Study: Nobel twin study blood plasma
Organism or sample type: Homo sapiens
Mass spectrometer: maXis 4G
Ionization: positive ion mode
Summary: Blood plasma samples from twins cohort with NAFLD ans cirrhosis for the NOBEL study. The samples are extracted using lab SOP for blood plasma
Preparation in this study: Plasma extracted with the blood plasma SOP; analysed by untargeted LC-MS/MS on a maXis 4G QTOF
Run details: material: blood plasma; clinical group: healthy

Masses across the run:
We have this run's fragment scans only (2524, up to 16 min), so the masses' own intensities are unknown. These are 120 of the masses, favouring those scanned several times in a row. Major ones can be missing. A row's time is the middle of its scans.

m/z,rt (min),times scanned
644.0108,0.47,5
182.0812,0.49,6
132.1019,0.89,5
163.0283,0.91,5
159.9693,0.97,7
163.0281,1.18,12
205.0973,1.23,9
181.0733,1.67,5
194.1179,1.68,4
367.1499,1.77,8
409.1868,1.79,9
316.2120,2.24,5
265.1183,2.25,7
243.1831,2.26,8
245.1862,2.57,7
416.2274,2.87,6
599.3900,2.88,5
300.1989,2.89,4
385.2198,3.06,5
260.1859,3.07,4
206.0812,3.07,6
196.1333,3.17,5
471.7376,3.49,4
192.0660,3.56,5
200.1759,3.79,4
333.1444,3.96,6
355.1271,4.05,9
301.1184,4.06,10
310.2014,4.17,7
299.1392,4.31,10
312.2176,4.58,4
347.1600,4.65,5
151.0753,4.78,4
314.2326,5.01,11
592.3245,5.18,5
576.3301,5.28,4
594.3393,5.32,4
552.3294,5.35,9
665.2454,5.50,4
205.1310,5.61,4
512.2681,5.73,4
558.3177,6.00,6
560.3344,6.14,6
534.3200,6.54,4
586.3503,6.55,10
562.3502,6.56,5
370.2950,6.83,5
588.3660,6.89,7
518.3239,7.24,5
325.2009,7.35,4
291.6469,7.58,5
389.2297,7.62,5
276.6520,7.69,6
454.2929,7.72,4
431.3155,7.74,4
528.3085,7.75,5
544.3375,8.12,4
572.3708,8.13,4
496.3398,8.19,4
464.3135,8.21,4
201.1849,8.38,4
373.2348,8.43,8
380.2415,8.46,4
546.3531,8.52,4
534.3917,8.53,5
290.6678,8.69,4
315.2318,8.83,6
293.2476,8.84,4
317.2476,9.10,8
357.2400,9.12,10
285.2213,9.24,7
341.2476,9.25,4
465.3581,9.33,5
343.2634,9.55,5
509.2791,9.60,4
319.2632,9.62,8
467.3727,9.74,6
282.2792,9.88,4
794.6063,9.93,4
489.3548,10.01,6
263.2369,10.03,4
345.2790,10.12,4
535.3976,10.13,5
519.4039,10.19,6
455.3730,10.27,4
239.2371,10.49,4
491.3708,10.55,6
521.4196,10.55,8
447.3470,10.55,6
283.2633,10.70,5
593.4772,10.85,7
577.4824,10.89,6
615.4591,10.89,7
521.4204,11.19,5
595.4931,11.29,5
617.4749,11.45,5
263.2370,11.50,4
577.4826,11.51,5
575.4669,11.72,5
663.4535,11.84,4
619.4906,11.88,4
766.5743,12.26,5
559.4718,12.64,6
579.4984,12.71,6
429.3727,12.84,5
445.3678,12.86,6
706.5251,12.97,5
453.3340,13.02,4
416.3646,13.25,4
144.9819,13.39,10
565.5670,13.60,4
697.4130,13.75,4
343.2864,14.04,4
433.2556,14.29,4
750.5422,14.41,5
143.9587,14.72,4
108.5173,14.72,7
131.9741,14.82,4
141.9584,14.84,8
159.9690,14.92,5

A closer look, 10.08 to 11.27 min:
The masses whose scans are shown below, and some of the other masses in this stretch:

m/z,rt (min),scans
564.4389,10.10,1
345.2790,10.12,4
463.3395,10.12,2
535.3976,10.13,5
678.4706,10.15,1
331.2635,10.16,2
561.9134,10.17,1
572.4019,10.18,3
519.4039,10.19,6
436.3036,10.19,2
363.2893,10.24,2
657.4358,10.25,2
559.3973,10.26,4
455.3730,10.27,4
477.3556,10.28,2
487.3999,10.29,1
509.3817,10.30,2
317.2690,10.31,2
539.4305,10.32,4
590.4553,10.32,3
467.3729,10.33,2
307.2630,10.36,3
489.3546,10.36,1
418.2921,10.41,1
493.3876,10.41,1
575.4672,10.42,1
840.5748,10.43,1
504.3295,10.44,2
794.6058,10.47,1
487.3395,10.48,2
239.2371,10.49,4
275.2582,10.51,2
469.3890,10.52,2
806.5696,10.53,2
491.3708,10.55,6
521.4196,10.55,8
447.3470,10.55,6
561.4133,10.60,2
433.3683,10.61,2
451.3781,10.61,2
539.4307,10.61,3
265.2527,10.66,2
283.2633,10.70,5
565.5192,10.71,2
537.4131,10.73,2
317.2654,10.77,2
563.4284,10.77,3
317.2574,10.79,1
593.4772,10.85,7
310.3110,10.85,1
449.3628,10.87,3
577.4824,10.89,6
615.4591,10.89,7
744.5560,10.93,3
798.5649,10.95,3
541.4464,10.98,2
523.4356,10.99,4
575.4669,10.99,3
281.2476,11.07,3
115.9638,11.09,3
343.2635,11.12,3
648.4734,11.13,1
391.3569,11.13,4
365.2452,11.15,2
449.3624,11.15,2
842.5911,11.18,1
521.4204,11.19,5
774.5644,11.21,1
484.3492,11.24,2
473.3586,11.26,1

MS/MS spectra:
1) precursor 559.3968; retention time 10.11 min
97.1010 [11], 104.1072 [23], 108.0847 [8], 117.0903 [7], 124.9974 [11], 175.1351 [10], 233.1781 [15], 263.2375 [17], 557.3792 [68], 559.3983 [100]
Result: Tentative composition C32H56NaO6+. A better scan would help confirm this.

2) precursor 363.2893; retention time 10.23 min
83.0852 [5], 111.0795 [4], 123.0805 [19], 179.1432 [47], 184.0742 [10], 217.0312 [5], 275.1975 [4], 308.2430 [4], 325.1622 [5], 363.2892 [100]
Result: Likely formula C23H38O3 ([M+H]+, ion C23H39O3+). (p = 0.78).
Peak assignments:
  83.0852 = C6H11+
  111.0795 = C7H11O+
  123.0805 = C8H11O+
  179.1432 = C12H19O+
  363.2892 = precursor

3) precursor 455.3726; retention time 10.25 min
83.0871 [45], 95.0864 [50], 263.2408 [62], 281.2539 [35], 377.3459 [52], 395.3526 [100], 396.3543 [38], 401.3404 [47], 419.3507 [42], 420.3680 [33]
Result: Tentative composition C27H51O5+. Some main peaks are unassigned, so the spectrum may be mixed.

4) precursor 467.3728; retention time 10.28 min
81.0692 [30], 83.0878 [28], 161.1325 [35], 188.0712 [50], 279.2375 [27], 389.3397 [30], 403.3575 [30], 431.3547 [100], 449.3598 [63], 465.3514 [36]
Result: Tentative composition C28H51O5+.

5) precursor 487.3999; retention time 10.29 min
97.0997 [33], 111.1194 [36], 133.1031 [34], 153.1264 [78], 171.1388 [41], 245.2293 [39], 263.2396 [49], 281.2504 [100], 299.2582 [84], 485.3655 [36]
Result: Tentative composition C28H55O6+. A better scan would help confirm this.

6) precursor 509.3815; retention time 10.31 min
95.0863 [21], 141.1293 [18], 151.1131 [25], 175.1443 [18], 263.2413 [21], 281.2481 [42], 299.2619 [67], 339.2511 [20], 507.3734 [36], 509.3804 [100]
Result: Tentative composition C30H53O6+. A better scan would help confirm this.

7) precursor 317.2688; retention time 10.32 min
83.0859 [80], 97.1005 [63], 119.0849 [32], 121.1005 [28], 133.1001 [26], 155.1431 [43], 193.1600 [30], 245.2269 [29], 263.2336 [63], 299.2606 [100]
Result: Likely formula C18H36O4 ([M+H]+, ion C18H37O4+).

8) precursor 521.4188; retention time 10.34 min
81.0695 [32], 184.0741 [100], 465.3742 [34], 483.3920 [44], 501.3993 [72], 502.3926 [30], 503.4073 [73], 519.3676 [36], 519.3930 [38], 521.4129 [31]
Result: Precursor loses H2O to 503.4073. Low-mass fragments fit 81.0695 C6H9+.

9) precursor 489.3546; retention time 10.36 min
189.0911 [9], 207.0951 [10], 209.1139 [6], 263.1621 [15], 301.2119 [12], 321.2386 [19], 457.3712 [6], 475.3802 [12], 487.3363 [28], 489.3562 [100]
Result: Tentative composition C28H50NaO5+. Another ion of the same compound would help confirm this.

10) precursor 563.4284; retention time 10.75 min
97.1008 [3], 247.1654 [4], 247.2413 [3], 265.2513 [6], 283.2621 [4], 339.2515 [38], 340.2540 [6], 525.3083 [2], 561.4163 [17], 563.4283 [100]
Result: Likely formula C32H60O6 ([M+Na]+, ion C32H60NaO6+). A better scan would help confirm this. (p = 0.72).
Peak assignments:
  97.1008 = C7H13+
  247.2413 = C18H31+
  283.2621 = C18H35O2+
  339.2515 = C20H35O4+
  563.4283 = precursor

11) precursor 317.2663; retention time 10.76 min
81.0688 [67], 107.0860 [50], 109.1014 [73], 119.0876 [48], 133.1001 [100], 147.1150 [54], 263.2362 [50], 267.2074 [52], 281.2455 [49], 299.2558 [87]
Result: Precursor loses H2O to 299.2558, 2 H2O to 281.2455. Low-mass fragments fit 109.1014 C8H13+.

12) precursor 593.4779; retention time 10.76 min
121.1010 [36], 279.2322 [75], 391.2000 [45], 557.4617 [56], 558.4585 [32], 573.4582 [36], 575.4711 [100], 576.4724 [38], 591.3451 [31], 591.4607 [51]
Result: Tentative composition C36H65O6+.

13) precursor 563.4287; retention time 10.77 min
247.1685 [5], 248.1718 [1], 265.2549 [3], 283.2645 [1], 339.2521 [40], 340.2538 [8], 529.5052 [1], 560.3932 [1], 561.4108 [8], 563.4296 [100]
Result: Likely formula C32H60O6 ([M+Na]+, ion C32H60NaO6+). A better scan would help confirm this. (p = 0.72).
Peak assignments:
  247.1685 = C16H23O2+
  339.2521 = C20H35O4+
  563.4296 = precursor

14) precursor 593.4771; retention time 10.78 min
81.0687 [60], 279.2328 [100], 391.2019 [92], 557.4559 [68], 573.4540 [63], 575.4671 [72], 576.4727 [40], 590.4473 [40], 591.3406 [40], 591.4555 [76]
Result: The ion is C36H65O6+.

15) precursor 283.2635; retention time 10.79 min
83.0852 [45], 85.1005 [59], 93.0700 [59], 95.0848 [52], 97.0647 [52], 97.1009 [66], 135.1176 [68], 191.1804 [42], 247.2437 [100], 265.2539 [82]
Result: The ion is C18H35O2+. A better scan would help confirm this. (p = 0.98).
Peak assignments:
  83.0852 = C6H11+
  85.1005 = C6H13+
  93.0700 = C7H9+
  95.0848 = C7H11+
  97.0647 = C6H9O+
  97.1009 = C7H13+
  135.1176 = C10H15+

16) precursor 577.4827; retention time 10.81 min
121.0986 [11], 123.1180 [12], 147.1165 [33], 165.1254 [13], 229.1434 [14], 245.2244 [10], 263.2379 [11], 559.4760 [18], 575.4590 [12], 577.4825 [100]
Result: The ion is C36H65O5+.

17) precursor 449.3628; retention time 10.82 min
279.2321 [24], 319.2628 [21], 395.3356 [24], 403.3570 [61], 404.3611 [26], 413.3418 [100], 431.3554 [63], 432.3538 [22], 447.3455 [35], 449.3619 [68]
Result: The ion is C28H49O4+.

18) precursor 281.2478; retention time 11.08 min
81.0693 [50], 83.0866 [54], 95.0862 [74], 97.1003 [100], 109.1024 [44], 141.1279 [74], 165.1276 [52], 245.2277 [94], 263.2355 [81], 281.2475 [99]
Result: The ion is C18H33O2+.

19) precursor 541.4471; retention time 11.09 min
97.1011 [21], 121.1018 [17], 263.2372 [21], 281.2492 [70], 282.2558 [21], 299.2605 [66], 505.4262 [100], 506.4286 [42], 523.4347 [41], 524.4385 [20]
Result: Likely formula C32H60O6 ([M+H]+, ion C32H61O6+). (p = 0.75).
Peak assignments:
  97.1011 = C7H13+
  121.1018 = C9H13+
  263.2372 = C18H31O+
  505.4262 = C32H57O4+ (loss of 2 H2O)
  523.4347 = C32H59O5+ (loss of H2O)

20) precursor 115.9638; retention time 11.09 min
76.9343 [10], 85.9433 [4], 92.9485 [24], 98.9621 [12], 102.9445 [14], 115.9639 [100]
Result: Reads as inorganic or metal-containing ion. (p = 0.80)

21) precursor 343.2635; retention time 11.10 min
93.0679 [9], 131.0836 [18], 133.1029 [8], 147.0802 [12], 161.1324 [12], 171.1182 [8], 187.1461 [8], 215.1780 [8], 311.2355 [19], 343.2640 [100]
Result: The ion is C23H35O2+.

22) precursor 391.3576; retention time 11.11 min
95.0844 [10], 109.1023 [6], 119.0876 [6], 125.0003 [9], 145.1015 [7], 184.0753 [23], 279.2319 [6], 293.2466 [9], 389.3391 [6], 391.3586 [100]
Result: Low-mass fragments fit 145.1015 C11H13+.

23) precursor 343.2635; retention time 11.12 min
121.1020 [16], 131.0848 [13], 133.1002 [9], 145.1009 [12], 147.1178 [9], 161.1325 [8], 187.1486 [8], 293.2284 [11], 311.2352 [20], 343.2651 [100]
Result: Low-mass fragments fit 161.1325 C12H17+, 145.1009 C11H13+.

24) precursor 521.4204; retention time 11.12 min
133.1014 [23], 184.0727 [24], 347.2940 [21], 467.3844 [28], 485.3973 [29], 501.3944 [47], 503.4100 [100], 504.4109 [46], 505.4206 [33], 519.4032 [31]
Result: The ion is C32H57O5+. A better scan would help confirm this.

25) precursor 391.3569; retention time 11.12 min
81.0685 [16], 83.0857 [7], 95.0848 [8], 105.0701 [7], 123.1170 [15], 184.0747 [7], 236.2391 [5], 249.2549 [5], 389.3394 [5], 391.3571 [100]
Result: Low-mass fragments fit 123.1170 C9H15+, 105.0701 C8H9+, 83.0857 C6H11+.

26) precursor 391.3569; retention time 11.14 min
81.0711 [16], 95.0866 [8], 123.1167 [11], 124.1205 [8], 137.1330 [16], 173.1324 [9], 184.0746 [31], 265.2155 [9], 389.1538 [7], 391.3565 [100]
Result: Low-mass fragments fit 173.1324 C13H17+, 123.1167 C9H15+.

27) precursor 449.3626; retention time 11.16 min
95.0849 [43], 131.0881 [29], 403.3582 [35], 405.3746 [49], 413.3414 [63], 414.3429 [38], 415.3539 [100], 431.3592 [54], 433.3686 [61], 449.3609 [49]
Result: Tentative composition C28H49O4+.

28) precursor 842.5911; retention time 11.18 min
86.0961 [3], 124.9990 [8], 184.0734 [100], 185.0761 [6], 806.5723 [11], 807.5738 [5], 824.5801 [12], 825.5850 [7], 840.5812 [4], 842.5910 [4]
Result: Probably PC 38:4;O2, C46H84NO10P, as [M+H]+. (p = 0.75).
Peak assignments:
  124.9990 = C2H6O4P+
  184.0734 = C5H15NO4P+
  824.5801 = C46H83NO9P+ (loss of H2O)
  842.5910 = precursor

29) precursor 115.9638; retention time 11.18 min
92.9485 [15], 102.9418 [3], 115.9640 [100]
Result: Reads as inorganic or metal-containing ion. A better scan would help confirm this. (p = 0.78)

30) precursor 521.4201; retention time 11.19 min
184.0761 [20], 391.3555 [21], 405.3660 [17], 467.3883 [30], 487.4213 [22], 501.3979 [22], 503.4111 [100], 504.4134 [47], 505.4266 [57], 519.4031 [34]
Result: The ion is C32H57O5+. A better scan would help confirm this.

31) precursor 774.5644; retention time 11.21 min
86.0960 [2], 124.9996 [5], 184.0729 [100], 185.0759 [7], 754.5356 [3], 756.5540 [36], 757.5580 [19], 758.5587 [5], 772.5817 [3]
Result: Likely formula C42H80NO9P ([M+H]+, ion C42H81NO9P+). (p = 0.78). Class: Glycerophospholipids.
Peak assignments:
  124.9996 = C2H6O4P+
  184.0729 = C5H15NO4P+
  756.5540 = C42H79NO8P+ (loss of H2O)

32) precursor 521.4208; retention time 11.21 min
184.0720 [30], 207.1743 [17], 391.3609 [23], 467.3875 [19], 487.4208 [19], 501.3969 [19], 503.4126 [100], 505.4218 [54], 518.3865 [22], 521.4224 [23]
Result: The ion is C32H57O5+. A better scan would help confirm this.

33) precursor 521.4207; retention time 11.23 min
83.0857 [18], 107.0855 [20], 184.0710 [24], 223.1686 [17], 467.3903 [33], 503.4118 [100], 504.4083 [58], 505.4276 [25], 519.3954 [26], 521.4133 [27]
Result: The ion is C32H57O5+. A better scan would help confirm this.

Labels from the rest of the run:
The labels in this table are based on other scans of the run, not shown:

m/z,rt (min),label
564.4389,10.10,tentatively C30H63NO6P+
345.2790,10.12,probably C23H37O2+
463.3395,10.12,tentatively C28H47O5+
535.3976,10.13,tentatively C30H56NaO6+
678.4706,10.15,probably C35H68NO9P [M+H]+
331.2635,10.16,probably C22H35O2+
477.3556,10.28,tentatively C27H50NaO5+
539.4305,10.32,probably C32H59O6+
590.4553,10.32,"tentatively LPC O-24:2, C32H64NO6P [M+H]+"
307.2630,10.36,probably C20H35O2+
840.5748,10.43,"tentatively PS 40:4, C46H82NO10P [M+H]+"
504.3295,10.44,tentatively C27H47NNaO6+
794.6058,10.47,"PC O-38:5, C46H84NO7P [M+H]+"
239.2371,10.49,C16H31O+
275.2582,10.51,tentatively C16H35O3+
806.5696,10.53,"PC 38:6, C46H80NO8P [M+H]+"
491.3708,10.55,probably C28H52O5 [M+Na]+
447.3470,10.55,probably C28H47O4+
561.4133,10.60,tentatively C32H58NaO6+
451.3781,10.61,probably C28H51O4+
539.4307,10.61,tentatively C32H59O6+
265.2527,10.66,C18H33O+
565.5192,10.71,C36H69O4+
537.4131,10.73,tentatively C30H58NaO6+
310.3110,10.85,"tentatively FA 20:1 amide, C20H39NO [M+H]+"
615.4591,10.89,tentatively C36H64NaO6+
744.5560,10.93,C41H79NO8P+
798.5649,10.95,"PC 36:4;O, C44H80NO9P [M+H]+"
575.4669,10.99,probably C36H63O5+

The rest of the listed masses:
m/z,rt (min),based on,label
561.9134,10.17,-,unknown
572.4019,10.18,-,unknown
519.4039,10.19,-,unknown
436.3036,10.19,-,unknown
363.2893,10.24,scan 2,probably C23H38O3 [M+H]+
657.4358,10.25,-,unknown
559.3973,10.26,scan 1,tentatively C32H56NaO6+
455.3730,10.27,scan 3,tentatively C27H51O5+ (the spectrum may be mixed)
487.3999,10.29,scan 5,tentatively C28H55O6+
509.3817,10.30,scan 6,tentatively C30H53O6+
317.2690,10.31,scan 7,probably C18H36O4 [M+H]+
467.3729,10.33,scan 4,tentatively C28H51O5+
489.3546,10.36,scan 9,tentatively C28H50NaO5+
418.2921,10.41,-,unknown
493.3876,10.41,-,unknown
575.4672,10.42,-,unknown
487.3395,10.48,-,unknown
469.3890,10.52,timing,probably [M+H]+ of the molecule that gives 491.3708 (C28H52O5)
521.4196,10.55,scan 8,unknown
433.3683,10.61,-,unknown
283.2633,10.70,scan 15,probably C18H35O2+
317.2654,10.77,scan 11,unknown
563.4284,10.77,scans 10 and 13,probably C32H60O6 [M+Na]+
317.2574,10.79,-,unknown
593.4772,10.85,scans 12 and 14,tentatively C36H65O6+
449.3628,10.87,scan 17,probably C28H49O4+
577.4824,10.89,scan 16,probably C36H65O5+
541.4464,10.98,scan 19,probably C32H60O6 [M+H]+
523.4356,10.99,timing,probably [M+H-H2O]+ of the molecule that gives 541.4464 (C32H60O6)
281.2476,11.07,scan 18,probably C18H33O2+
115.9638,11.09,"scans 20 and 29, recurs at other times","probably an inorganic or metal-containing ion (perhaps background, or a peak's tail)"
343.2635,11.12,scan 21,probably C23H35O2+
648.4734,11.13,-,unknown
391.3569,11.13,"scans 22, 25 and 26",unknown
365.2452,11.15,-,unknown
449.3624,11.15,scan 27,tentatively C28H49O4+
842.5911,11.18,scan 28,"likely PC 38:4;O2, C46H84NO10P [M+H]+"
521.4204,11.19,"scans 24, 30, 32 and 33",probably C32H57O5+
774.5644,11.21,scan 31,probably C42H80NO9P [M+H]+
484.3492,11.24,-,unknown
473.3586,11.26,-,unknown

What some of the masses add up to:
- At 10.55 min, 2 masses probably come from one molecule, C28H52O5: 491.3708 [M+Na]+ and 469.3890 [M+H]+.
- At 10.98 min, 2 masses probably come from one molecule, C32H60O6: 541.4464 [M+H]+ and 523.4356 [M+H-H2O]+.